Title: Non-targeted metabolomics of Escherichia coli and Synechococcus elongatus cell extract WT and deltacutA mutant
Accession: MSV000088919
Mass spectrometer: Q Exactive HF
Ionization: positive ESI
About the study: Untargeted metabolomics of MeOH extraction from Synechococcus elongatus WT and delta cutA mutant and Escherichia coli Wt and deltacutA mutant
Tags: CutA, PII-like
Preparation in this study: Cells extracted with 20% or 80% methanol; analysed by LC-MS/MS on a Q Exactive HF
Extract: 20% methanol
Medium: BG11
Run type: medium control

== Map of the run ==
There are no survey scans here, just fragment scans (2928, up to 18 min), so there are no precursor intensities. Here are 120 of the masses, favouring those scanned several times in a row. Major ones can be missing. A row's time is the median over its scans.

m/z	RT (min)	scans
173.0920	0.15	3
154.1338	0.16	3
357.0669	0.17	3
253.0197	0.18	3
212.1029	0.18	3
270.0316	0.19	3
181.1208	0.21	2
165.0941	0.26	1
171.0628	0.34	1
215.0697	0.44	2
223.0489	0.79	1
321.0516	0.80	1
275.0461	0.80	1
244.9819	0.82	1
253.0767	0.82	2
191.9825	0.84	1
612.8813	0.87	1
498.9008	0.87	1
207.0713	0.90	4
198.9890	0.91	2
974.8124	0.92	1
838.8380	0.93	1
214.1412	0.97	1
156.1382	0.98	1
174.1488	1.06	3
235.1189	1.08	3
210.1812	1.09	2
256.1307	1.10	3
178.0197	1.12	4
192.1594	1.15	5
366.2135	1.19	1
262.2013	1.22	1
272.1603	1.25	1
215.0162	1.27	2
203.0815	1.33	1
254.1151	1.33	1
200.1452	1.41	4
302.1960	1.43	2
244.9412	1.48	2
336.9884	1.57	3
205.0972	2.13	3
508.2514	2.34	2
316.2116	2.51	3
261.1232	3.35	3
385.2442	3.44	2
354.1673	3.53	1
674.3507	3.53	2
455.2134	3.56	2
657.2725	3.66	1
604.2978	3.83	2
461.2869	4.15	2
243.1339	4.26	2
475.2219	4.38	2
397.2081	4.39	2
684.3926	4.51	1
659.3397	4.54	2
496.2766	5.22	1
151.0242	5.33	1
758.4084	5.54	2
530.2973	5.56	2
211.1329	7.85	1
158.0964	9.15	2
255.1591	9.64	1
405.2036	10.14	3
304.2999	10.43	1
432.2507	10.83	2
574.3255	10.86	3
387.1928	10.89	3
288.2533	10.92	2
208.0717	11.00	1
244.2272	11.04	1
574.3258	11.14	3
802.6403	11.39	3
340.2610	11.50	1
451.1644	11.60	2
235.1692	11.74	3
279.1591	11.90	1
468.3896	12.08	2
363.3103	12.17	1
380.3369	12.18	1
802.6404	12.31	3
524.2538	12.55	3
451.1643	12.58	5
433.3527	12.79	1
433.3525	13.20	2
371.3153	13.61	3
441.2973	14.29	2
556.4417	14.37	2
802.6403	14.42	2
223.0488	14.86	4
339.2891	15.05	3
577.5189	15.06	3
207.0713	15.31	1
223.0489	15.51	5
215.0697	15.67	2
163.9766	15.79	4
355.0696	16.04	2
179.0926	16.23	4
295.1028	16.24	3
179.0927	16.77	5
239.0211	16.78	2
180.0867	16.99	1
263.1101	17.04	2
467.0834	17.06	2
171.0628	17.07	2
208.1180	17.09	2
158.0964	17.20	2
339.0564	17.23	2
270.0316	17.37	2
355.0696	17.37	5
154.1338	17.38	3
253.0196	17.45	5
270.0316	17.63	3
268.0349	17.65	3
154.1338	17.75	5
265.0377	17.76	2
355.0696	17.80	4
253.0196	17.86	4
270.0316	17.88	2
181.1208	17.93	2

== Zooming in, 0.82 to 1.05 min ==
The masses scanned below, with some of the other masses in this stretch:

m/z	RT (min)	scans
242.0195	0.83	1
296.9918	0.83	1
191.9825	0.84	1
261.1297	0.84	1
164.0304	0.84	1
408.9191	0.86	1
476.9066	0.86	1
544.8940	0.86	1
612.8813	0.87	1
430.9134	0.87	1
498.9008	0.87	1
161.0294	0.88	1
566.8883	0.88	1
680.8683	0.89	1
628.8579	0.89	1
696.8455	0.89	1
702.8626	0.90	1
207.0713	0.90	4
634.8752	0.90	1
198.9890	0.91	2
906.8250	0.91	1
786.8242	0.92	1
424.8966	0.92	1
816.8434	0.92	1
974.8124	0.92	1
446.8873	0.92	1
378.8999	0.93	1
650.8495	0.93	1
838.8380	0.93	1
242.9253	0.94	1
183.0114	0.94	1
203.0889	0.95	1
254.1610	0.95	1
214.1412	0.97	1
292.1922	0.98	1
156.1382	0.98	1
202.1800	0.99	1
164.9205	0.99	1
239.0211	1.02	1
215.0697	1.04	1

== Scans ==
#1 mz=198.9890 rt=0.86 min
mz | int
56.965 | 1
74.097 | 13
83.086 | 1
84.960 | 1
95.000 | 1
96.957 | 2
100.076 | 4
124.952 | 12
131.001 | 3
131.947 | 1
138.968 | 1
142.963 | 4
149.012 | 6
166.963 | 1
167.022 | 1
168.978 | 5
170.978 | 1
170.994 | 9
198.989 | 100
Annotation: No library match. No formula scored well. Precursor loses CO to 170.994, CH2O to 168.978, CH4O to 166.963.

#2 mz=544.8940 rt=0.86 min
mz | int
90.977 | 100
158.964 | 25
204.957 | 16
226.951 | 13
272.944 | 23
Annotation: Reads as inorganic or metal-containing ion.

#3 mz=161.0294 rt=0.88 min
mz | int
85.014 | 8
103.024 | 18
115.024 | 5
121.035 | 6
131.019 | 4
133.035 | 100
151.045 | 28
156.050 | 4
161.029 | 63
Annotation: Probably not a sample metabolite as such: magnesium adduct ion, MgC4H9O5+.

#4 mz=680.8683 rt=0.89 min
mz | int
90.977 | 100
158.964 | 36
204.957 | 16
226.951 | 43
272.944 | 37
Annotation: Reads as inorganic or metal-containing ion.

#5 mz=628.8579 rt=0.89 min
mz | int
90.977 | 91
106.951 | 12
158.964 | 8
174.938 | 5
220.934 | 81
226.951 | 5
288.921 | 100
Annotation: Reads as inorganic or metal-containing ion.

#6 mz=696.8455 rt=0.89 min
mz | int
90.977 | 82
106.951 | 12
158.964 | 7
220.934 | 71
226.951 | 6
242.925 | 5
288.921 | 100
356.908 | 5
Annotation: Reads as inorganic or metal-containing ion.

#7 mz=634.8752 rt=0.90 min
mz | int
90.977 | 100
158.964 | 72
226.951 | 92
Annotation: Reads as salt cluster ion.

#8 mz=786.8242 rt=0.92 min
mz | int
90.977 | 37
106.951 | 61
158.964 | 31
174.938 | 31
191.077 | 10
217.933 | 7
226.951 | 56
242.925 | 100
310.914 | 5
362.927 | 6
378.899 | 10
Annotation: Probably not a sample metabolite as such: salt cluster ion, C11H7O18F6Na9K+.

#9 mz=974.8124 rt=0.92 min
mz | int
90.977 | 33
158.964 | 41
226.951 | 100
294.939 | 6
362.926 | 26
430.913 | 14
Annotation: Reads as salt cluster ion.

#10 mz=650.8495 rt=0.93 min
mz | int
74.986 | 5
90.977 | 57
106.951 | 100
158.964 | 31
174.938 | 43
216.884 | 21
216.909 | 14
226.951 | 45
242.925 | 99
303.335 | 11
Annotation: Reads as inorganic or metal-containing ion.

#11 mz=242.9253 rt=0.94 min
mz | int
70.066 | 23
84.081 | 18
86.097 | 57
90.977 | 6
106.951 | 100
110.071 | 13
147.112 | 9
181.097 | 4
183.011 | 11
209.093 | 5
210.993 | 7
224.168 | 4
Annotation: Probably not a sample metabolite as such: salt cluster ion, C3H3O6Na3K+.

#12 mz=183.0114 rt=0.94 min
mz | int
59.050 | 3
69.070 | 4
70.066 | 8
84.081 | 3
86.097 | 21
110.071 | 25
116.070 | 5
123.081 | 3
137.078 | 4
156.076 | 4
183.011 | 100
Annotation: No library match. No formula scored well.

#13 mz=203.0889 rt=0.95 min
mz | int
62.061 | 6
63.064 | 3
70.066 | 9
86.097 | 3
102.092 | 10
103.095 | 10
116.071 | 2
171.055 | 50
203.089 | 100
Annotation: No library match. No formula scored well. Low-mass fragments fit 70.066 C4H8N+.

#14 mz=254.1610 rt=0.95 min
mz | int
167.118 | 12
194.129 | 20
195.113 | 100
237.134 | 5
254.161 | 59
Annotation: Tentatively Verpacamide A, NC(N)=NCCCC1NC(=O)C2CCCN2C1=O or a related isomer (C11H19N5O2, [M+H]+).
Assigned peaks:
- 254.161 C11H20N5O2+ precursor
- 237.134 C11H17N4O2+ loss of NH3
- 195.113 C10H15N2O2+ loss of CH5N3
- 194.129 C10H16N3O+ loss of CH4N2O
- 167.118 C9H15N2O+ loss of C2H5N3O

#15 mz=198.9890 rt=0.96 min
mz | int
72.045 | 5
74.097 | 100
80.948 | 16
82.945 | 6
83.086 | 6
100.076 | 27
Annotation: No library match. No formula scored well.

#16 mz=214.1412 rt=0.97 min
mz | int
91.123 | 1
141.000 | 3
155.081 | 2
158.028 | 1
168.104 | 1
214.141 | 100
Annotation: Ion formula C9H21NNaO3+; adduct and structure open. Another ion of the same compound would help confirm this.

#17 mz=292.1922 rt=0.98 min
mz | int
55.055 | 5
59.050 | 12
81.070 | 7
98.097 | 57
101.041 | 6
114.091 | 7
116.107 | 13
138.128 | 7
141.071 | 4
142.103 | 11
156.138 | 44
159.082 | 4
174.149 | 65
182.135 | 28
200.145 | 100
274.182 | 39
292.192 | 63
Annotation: Tentative composition C17H26NO3+.
Assigned peaks:
- 292.192 C17H26NO3+ precursor
- 174.149 C9H20NO2+
- 156.138 C9H18NO+
- 138.128 C9H16N+
- 116.107 C6H14NO+
- 114.091 C6H12NO+
- 98.097 C6H12N+
- 81.070 C6H9+
- 59.050 C3H7O+
- 55.055 C4H7+

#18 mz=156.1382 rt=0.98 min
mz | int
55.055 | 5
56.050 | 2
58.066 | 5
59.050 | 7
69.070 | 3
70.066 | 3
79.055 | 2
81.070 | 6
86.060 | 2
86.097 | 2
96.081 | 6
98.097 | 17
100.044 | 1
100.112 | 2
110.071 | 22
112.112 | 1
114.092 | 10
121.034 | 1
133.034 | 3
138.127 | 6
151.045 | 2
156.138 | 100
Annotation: Ion formula C9H18NO+; adduct and structure open. May be an in-source fragment.
Assigned peaks:
- 156.138 C9H18NO+ precursor
- 138.127 C9H16N+ loss of H2O
- 114.092 C6H12NO+ loss of C3H6
- 112.112 C7H14N+ loss of C2H4O
- 100.112 C6H14N+ loss of C3H4O
- 98.097 C6H12N+ loss of C3H6O
- 96.081 C6H10N+ loss of C3H8O
- 86.097 C5H12N+ loss of C4H6O
- 86.060 C4H8NO+ loss of C5H10
- 81.070 C6H9+ loss of C3H9NO
- 79.055 C6H7+
- 70.066 C4H8N+ loss of C5H10O
- 69.070 C5H9+ loss of C4H9NO
- 59.050 C3H7O+ loss of C6H11N
- 58.066 C3H8N+ loss of C6H10O
- 56.050 C3H6N+
- 55.055 C4H7+

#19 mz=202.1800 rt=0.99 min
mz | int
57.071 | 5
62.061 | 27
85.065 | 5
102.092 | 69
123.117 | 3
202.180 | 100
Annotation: [M+H]+ of C11H23NO2, probably 4-Hydroxy-1-(2-hydroxyethyl)-2,2,6,6-tetramethylpiperidine, CC1(C)CC(O)CC(C)(C)N1CCO.
Assigned peaks:
- 202.180 C11H24NO2+ precursor
- 123.117 C9H15+
- 102.092 C5H12NO+
- 85.065 C5H9O+
- 62.061 C2H8NO+
- 57.071 C4H9+
Ranked candidates for C11H23NO2 [M+H]+:
- 4-Hydroxy-1-(2-hydroxyethyl)-2,2,6,6-tetramethylpiperidine, CC1(C)CC(O)CC(C)(C)N1CCO, p=0.78
- 1-(2-hydroxyethyl)-2,2,5,6-tetramethylpiperidin-4-ol, CC1C(O)CC(C)(C)N(CCO)C1C, p=0.04
- 1-(2-hydroxyethyl)-2,2,5,5-tetramethylpiperidin-4-ol, CC1(C)CN(CCO)C(C)(C)CC1O, p=0.04
- not listed, p=0.14

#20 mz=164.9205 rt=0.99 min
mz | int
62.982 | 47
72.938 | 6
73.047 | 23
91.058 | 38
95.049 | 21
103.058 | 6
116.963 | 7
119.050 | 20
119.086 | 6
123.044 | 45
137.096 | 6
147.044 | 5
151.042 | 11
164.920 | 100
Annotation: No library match. No formula scored well.

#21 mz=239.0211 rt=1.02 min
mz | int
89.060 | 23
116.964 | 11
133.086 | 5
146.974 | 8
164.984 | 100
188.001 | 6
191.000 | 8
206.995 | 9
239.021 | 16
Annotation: Probably not a sample metabolite as such: iron adduct ion, FeC6H15O6+.

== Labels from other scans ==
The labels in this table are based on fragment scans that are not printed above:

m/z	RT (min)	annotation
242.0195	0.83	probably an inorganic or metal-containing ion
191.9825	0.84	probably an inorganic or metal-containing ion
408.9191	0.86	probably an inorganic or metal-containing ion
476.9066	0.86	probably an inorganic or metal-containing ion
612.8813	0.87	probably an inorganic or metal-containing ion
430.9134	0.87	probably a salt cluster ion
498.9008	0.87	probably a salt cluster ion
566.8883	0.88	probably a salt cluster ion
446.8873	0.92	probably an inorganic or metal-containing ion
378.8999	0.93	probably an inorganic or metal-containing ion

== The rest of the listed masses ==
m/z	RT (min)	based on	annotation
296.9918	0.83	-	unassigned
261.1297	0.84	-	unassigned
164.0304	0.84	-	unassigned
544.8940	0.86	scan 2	probably an inorganic or metal-containing ion
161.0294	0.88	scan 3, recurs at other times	probably a magnesium adduct ion (perhaps background, or a peak's tail)
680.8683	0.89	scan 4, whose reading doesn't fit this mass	unassigned
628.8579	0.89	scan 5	probably an inorganic or metal-containing ion
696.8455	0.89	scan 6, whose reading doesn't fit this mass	unassigned
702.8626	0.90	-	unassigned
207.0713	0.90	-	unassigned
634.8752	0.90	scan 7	probably a salt cluster ion
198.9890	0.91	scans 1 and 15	unassigned
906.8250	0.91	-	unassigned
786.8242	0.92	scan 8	probably a salt cluster ion
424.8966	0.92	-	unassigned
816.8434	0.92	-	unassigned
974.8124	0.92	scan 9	probably a salt cluster ion
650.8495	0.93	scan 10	probably an inorganic or metal-containing ion
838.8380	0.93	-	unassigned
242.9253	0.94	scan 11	probably a salt cluster ion
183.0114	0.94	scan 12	unassigned
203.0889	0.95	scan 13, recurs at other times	unassigned (perhaps background, or a peak's tail)
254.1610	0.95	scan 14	tentatively Verpacamide A or an isomer, C11H19N5O2 [M+H]+
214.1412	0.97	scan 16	probably C9H21NNaO3+
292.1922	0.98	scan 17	tentatively C17H26NO3+
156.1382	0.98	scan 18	C9H18NO+
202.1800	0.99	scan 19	likely 4-Hydroxy-1-(2-hydroxyethyl)-2,2,6,6-tetramethylpiperidine, C11H23NO2 [M+H]+, usually a lab contaminant
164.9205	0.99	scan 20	unassigned
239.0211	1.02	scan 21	probably an iron adduct ion
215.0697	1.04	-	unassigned